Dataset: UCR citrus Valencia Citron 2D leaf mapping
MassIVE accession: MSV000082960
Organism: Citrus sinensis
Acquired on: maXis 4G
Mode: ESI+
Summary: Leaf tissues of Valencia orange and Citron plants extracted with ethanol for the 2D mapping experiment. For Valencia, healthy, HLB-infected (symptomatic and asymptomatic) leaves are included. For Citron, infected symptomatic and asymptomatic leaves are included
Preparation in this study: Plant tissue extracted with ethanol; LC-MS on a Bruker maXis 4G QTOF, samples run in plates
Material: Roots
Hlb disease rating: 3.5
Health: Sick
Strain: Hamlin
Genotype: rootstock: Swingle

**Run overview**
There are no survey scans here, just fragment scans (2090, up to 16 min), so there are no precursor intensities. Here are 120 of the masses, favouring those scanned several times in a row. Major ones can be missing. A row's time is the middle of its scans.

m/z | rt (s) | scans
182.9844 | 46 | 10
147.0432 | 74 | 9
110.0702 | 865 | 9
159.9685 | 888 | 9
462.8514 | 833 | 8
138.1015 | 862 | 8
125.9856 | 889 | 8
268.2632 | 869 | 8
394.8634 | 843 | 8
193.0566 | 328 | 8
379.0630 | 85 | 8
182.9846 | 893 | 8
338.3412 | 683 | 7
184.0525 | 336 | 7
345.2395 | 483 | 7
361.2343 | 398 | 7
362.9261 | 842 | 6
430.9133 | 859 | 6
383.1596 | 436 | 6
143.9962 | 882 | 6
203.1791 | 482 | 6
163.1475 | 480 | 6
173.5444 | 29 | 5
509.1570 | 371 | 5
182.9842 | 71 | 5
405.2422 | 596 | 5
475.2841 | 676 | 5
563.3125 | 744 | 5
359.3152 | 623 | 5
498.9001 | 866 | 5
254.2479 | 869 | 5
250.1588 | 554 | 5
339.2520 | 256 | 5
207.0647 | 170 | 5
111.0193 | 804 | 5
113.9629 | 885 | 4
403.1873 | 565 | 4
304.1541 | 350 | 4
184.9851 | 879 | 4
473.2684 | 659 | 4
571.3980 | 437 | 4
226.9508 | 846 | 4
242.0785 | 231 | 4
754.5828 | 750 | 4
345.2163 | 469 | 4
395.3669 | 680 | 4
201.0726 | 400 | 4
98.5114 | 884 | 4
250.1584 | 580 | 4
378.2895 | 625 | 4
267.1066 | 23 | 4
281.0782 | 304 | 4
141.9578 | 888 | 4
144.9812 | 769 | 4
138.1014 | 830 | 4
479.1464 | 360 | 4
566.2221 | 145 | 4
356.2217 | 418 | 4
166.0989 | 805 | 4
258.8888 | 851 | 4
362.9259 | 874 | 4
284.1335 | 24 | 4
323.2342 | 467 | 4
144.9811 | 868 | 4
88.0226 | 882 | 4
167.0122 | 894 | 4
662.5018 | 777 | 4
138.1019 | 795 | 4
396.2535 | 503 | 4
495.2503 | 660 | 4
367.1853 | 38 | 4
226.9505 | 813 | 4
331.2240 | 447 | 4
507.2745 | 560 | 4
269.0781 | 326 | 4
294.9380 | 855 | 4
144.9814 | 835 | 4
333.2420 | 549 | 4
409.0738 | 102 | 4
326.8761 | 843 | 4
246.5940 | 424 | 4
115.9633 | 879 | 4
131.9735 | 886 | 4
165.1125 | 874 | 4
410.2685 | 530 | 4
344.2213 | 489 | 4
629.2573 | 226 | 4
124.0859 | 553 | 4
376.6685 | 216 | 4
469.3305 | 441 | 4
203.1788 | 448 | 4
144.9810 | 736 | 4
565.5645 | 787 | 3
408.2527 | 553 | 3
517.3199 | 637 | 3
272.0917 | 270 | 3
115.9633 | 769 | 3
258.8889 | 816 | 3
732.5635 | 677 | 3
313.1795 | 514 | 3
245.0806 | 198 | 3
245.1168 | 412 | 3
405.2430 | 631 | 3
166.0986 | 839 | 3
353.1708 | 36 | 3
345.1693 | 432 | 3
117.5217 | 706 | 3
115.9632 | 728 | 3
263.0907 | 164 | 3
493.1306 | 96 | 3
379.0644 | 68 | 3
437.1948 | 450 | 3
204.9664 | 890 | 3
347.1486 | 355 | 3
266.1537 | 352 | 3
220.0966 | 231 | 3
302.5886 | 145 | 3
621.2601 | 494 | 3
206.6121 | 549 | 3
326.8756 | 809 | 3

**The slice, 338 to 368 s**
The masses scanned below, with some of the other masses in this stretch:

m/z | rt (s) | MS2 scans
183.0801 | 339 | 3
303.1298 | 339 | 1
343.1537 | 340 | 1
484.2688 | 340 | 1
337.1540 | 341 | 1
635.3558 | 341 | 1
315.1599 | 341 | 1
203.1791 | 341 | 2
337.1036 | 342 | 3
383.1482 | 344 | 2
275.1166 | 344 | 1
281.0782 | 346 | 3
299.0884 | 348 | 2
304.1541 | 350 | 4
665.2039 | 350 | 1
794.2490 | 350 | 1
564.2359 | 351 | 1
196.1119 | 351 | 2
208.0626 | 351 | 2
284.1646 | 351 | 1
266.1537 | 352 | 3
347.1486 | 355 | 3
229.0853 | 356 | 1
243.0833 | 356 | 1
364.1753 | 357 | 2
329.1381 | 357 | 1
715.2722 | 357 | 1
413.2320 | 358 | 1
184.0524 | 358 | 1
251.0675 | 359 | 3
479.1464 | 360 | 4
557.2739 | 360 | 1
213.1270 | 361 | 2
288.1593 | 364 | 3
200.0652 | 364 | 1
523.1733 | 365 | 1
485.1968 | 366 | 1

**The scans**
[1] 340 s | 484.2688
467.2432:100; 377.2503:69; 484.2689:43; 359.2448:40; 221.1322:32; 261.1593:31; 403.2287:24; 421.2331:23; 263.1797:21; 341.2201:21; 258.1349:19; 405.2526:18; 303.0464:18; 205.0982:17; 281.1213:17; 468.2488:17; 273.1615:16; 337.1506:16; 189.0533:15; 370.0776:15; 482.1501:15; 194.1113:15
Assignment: Ion formula probably C28H38NO6+. A better scan would help confirm this.
Peaks:
484.2689: C28H38NO6+ (precursor)
467.2432: C28H35O6+ (NH3 lost)
421.2331: C27H33O4+ (CH5NO2 lost)
403.2287: C27H31O3+
273.1615: C21H21+
263.1797: C20H23+
221.1322: C17H17+
189.0533: C11H9O3+

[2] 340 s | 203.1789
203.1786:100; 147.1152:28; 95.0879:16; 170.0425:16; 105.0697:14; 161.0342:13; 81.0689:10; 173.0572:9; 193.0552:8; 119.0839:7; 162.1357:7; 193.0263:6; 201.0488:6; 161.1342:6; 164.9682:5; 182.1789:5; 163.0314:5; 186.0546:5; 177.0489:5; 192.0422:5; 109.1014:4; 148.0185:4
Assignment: The ion is C15H23+.

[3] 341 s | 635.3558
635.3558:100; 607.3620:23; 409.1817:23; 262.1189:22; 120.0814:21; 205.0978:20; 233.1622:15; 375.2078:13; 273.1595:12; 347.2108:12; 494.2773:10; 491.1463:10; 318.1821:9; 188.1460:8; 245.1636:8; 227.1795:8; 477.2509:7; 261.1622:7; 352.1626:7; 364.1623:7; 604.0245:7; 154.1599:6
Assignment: Likely formula C34H46N6O6 ([M+H]+, ion C34H47N6O6+).
Candidates for C34H46N6O6 [M+H]+, with the chance of each:
CC(C)CC1NC(=O)CNC(=O)C(CC(C)C)NC(=O)C(Cc2ccccc2)NC(=O)CNC(=O)C(Cc2ccccc2)NC1=O: 38%
CC(C)CC1NC(=O)CNC(=O)C(Cc2ccccc2)NC(=O)C(CC(C)C)NC(=O)CNC(=O)C(Cc2ccccc2)NC1=O: 5%
CCC(C)C1NC(=O)CNC(=O)C(Cc2ccccc2)NC(=O)CNC(=O)C(C(C)CC)NC(=O)C(Cc2ccccc2)NC1=O (in silico): 3%
none of these: 54%
Peaks:
635.3558: C34H47N6O6+ (precursor)
607.3620: C33H47N6O5+ (CO lost)
375.2078: C24H27N2O2+
347.2108: C23H27N2O+
273.1595: C16H21N2O2+
261.1622: C20H21+
245.1636: C15H21N2O+
227.1795: C17H23+
205.0978: C11H13N2O2+
120.0814: C8H10N+

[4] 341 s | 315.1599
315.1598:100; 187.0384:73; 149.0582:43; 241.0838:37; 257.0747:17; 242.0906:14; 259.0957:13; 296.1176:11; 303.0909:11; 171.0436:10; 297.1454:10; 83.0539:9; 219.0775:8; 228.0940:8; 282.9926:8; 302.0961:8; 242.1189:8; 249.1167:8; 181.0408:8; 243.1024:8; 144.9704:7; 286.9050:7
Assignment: Likely formula C19H22O4 ([M+H]+, ion C19H23O4+).
Candidates for C19H22O4 [M+H]+, with the chance of each:
CC(C)=CCc1c2c(cc3ccc(=O)oc13)CC(C(C)(C)O)O2: 13%
C=CC(C)(C)c1cc2cc3c(cc2oc1=O)OC(C(C)(C)O)C3: 6%
none of these: 81%
Peaks:
315.1598: C19H23O4+ (precursor)
297.1454: C19H21O3+ (H2O lost)
259.0957: C15H15O4+ (C4H8 lost)
243.1024: C15H15O3+ (C4H8O lost)
241.0838: C15H13O3+ (C4H10O lost)
219.0775: C16H11O+
187.0384: C11H7O3+ (C8H16O lost)
171.0436: C11H7O2+ (C8H16O2 lost)
149.0582: C9H9O2+ (C10H14O2 lost)

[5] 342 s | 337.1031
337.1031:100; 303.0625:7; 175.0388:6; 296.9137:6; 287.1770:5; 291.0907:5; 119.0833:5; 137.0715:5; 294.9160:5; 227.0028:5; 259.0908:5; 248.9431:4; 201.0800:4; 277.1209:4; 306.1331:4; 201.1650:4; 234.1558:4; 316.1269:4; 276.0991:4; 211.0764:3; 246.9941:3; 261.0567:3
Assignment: Ion formula probably C18H18NaO5+. This ion alone may not settle the call.

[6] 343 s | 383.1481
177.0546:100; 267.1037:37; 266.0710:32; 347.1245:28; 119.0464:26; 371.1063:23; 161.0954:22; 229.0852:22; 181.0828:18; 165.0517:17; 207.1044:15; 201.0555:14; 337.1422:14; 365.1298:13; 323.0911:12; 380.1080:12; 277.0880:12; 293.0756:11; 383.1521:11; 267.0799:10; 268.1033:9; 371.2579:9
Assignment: Ion formula probably C22H23O6+.
Candidates for C22H22O6 [M+H]+, with the chance of each:
COc1cc(C=CC(=O)C=C(O)C=Cc2ccc(OC)c(OC)c2)ccc1O: 4%
COc1cc(C=CC(=O)CC(=O)C=Cc2ccc(OC)c(OC)c2)ccc1O: 3%
COc1cc(C=CC(=O)C(C)=C(O)C=Cc2ccc(O)c(OC)c2)ccc1O: 3%
none of these: 90%
Peaks:
347.1245: C22H19O4+ (2 H2O lost)
337.1422: C21H21O4+ (CH2O2 lost)
323.0911: C19H15O5+ (C3H8O lost)
267.0799: C20H11O+
229.0852: C14H13O3+ (C8H10O3 lost)
201.0555: C12H9O3+ (C10H14O3 lost)
177.0546: C10H9O3+
161.0954: C11H13O+

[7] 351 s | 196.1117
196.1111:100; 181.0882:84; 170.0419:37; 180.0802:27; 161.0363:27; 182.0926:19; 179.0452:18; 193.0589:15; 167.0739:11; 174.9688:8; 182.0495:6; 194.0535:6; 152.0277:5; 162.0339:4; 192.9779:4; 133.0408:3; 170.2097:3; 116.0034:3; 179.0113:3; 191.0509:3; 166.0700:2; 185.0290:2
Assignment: Ion formula probably C14H14N+.

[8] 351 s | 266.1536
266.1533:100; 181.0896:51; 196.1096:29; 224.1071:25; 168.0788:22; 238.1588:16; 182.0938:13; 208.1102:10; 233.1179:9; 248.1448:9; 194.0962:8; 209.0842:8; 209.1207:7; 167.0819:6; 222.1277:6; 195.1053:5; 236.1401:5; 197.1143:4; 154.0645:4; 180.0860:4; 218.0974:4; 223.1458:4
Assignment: The ion is C18H20NO+.
Peaks:
266.1533: C18H20NO+ (precursor)
238.1588: C17H20N+ (CO lost)
224.1071: C15H14NO+ (C3H6 lost)
223.1458: C17H19+ (HNCO lost)
222.1277: C16H16N+ (C2H4O lost)
218.0974: C16H12N+
208.1102: C15H14N+ (C3H6O lost)
196.1096: C14H14N+ (C4H6O lost)
194.0962: C14H12N+ (C4H8O lost)
168.0788: C12H10N+ (C6H10O lost)
154.0645: C11H8N+ (C7H12O lost)

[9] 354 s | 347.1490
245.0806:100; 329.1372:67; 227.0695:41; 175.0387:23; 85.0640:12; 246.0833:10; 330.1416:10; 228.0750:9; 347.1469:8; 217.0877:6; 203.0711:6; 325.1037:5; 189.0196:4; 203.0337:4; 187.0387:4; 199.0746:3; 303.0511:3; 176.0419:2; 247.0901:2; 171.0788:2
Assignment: Likely formula C19H22O6 ([M+H]+, ion C19H23O6+).
Candidates for C19H22O6 [M+H]+, with the chance of each:
CC(C)CC(=O)OC1C(O)c2c(ccc3ccc(=O)oc23)OC1(C)C: 47%
CCC(C)C(=O)OC1C(O)c2c(ccc3ccc(=O)oc23)OC1(C)C: 8%
CC(C)CC(=O)OC1c2c(ccc3ccc(=O)oc23)OC(C)(C)C1O: 3%
none of these: 42%
Peaks:
347.1469: C19H23O6+ (precursor)
329.1372: C19H21O5+ (H2O lost)
245.0806: C14H13O4+ (C5H10O2 lost)
227.0695: C14H11O3+ (C5H12O3 lost)
203.0711: C12H11O3+ (C7H12O3 lost)
175.0387: C10H7O3+ (C9H16O3 lost)
85.0640: C5H9O+

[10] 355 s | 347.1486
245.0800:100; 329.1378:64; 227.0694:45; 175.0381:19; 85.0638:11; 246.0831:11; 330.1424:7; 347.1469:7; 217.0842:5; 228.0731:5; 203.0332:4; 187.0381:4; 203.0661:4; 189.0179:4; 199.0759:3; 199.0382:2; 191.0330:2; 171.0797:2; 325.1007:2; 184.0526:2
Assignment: The ion is C19H23O6+. Class: Coumarins and derivatives.
Peaks:
347.1469: C19H23O6+ (precursor)
329.1378: C19H21O5+ (H2O lost)
245.0800: C14H13O4+ (C5H10O2 lost)
227.0694: C14H11O3+ (C5H12O3 lost)
217.0842: C13H13O3+ (C6H10O3 lost)
203.0332: C11H7O4+ (C8H16O2 lost)
175.0381: C10H7O3+ (C9H16O3 lost)
85.0638: C5H9O+

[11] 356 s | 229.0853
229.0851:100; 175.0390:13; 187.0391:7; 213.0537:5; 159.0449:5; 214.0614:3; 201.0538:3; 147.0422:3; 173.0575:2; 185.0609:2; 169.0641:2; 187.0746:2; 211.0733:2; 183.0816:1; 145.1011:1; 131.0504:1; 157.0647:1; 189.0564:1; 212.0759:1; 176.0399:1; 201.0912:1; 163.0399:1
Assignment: Likely formula C14H12O3 ([M+H]+, ion C14H13O3+).
Candidates for C14H12O3 [M+H]+, with the chance of each:
Seselin, CC1(C)C=Cc2c(ccc3ccc(=O)oc23)O1: 19%
Xanthyletin, CC1(C)C=Cc2cc3ccc(=O)oc3cc2O1: 11%
none of these: 70%
Peaks:
229.0851: C14H13O3+ (precursor)
213.0537: C13H9O3+ (CH4 lost)
211.0733: C14H11O2+ (H2O lost)
201.0912: C13H13O2+ (CO lost)
201.0538: C12H9O3+ (C2H4 lost)
187.0746: C12H11O2+ (C2H2O lost)
187.0391: C11H7O3+ (C3H6 lost)
175.0390: C10H7O3+ (C4H6 lost)
173.0575: C11H9O2+ (C3H4O lost)
169.0641: C12H9O+ (C2H4O2 lost)
157.0647: C11H9O+ (C3H4O2 lost)
147.0422: C9H7O2+ (C5H6O lost)
145.1011: C11H13+ (C3O3 lost)

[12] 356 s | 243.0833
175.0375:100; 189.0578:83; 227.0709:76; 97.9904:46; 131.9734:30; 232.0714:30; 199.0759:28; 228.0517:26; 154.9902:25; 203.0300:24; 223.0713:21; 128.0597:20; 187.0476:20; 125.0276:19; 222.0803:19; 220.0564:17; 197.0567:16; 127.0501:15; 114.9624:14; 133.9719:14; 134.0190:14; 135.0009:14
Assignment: No formula scored well. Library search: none.

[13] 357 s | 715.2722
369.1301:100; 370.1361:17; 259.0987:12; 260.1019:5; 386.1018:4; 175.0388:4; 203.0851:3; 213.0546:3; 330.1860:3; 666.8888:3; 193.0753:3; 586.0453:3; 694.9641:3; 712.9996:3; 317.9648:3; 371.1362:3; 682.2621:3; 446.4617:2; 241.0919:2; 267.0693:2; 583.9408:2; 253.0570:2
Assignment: Comes out with scan 9, and together they fit one molecule, C19H22O6, as [M+H]+ there and [2M+Na]+ here. So this ion is probably C38H44NaO12+.

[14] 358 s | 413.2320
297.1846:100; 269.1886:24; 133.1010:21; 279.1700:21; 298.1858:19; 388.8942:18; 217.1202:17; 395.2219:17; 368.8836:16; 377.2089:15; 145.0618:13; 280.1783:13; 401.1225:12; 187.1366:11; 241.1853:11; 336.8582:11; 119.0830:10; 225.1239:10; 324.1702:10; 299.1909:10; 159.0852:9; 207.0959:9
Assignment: Ion formula probably C25H33O5+.
Peaks:
395.2219: C25H31O4+ (H2O lost)
377.2089: C25H29O3+ (2 H2O lost)
297.1846: C20H25O2+ (C5H8O3 lost)
269.1886: C19H25O+ (C6H8O4 lost)
217.1202: C14H17O2+ (C11H16O3 lost)
133.1010: C10H13+

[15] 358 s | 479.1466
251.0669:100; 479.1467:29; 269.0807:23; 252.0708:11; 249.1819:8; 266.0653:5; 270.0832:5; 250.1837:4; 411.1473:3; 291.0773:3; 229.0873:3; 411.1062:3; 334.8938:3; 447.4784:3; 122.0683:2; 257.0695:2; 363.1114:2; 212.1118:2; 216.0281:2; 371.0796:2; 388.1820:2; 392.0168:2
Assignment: The ion is C28H24NaO6+.
Peaks:
479.1467: C28H24NaO6+ (precursor)
269.0807: C16H13O4+

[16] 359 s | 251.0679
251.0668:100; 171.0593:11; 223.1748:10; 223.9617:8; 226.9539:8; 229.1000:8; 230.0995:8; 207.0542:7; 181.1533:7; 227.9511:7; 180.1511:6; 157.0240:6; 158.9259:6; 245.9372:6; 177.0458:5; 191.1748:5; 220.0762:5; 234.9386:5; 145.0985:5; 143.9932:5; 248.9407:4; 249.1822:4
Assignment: The ion is C14H12NaO3+. This ion alone may not settle the call.

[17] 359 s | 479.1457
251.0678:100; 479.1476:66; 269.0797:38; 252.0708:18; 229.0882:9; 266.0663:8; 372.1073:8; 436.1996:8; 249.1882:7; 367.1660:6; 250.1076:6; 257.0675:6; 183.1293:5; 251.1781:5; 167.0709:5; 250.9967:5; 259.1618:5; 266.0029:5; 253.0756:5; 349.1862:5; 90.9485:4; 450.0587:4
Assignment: The ion is C28H24NaO6+. A better scan would help confirm this.
Peaks:
479.1476: C28H24NaO6+ (precursor)
167.0709: C9H11O3+

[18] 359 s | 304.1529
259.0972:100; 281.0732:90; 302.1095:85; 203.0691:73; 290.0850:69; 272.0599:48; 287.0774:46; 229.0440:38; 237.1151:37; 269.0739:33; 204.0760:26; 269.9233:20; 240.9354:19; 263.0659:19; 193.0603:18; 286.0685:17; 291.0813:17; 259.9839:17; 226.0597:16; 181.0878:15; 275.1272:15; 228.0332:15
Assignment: Ion formula probably C17H22NO4+. A better scan would help confirm this. Some main peaks are unassigned, so the spectrum may be mixed.

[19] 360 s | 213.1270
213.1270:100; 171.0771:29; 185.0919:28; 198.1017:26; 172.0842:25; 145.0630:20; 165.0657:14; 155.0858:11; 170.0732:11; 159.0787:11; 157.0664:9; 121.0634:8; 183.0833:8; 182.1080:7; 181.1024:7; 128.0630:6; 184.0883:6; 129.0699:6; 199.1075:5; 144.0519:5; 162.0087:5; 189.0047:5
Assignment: Ion formula probably C15H17O+. A better scan would help confirm this.

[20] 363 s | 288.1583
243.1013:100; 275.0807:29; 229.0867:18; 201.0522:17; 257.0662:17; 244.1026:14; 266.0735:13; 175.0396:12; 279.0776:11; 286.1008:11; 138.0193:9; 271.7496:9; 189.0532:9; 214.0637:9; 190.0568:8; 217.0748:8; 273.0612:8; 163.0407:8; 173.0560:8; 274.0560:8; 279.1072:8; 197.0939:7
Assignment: Ion formula probably C17H22NO3+.
Peaks:
243.1013: C15H15O3+ (C2H7N lost)
229.0867: C14H13O3+ (C3H9N lost)
201.0522: C12H9O3+ (C5H13N lost)
197.0939: C14H13O+ (C3H9NO2 lost)
189.0532: C11H9O3+ (C6H13N lost)
175.0396: C10H7O3+ (C7H15N lost)
138.0193: C6H4NO3+ (C11H18 lost)

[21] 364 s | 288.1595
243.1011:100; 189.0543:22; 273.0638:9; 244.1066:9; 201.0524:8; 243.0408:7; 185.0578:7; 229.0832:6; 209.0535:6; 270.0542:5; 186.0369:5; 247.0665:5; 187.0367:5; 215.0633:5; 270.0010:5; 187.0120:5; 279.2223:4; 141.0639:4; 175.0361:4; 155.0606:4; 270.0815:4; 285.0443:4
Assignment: The ion is C17H22NO3+.
Peaks:
243.1011: C15H15O3+ (C2H7N lost)
229.0832: C14H13O3+ (C3H9N lost)
201.0524: C12H9O3+ (C5H13N lost)
189.0543: C11H9O3+ (C6H13N lost)
187.0367: C11H7O3+ (C6H15N lost)
185.0578: C12H9O2+ (C5H13NO lost)

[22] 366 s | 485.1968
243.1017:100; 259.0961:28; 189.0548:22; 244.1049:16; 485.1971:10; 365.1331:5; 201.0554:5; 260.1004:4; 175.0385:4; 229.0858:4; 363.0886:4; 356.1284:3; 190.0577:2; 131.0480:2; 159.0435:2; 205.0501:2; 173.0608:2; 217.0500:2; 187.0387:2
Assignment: Ion formula probably C30H29O6+. Class: Coumarins and derivatives.
Peaks:
485.1971: C30H29O6+ (precursor)
365.1331: C29H17+
259.0961: C15H15O4+
243.1017: C15H15O3+
201.0554: C12H9O3+
189.0548: C11H9O3+

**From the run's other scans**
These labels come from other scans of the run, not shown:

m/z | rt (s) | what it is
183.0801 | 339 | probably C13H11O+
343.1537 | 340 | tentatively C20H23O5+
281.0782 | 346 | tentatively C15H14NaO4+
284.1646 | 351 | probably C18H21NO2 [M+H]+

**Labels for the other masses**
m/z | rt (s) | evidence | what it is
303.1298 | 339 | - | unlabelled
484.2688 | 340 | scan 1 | tentatively C28H38NO6+
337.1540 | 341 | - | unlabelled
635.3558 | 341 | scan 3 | probably C34H46N6O6 [M+H]+
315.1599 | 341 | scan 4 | probably C19H22O4 [M+H]+
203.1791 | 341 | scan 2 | probably C15H23+
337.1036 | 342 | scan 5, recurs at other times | tentatively C18H18NaO5+ (perhaps background, or a peak's tail)
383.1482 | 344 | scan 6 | tentatively C22H23O6+
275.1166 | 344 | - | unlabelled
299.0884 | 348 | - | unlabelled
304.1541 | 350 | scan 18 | tentatively C17H22NO4+ (the spectrum may be mixed)
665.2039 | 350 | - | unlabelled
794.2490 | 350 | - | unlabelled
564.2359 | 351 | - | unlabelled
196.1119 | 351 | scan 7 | tentatively C14H14N+
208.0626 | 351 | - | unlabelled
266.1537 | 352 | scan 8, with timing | probably [M+H-H2O]+ of the molecule that gives 284.1646 (C18H21NO2)
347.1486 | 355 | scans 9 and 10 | probably C19H22O6 [M+H]+
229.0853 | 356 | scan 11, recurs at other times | probably C14H12O3 [M+H]+ (perhaps background, or a peak's tail)
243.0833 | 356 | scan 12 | unlabelled
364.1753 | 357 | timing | probably [M+NH4]+ of the molecule that gives 347.1486 (C19H22O6)
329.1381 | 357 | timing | probably [M+H-H2O]+ of the molecule that gives 347.1486 (C19H22O6)
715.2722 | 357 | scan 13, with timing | probably [2M+Na]+ of the molecule that gives 347.1486 (C19H22O6)
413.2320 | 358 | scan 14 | tentatively C25H33O5+
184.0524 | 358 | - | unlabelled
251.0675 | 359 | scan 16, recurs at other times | probably C14H12NaO3+ (perhaps background, or a peak's tail)
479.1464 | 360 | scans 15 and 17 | C28H24NaO6+
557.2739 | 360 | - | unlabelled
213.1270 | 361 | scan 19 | tentatively C15H17O+
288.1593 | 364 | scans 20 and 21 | tentatively C17H22NO3+
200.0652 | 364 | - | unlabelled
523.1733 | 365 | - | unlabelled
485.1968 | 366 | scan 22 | tentatively C30H29O6+

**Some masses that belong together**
- At 351 s, 2 masses probably come from one molecule, C18H21NO2: 284.1646 [M+H]+ and 266.1537 [M+H-H2O]+.
- At 355 s, 4 masses probably come from one molecule, C19H22O6: 347.1486 [M+H]+, 364.1753 [M+NH4]+, 329.1381 [M+H-H2O]+ and 715.2722 [2M+Na]+.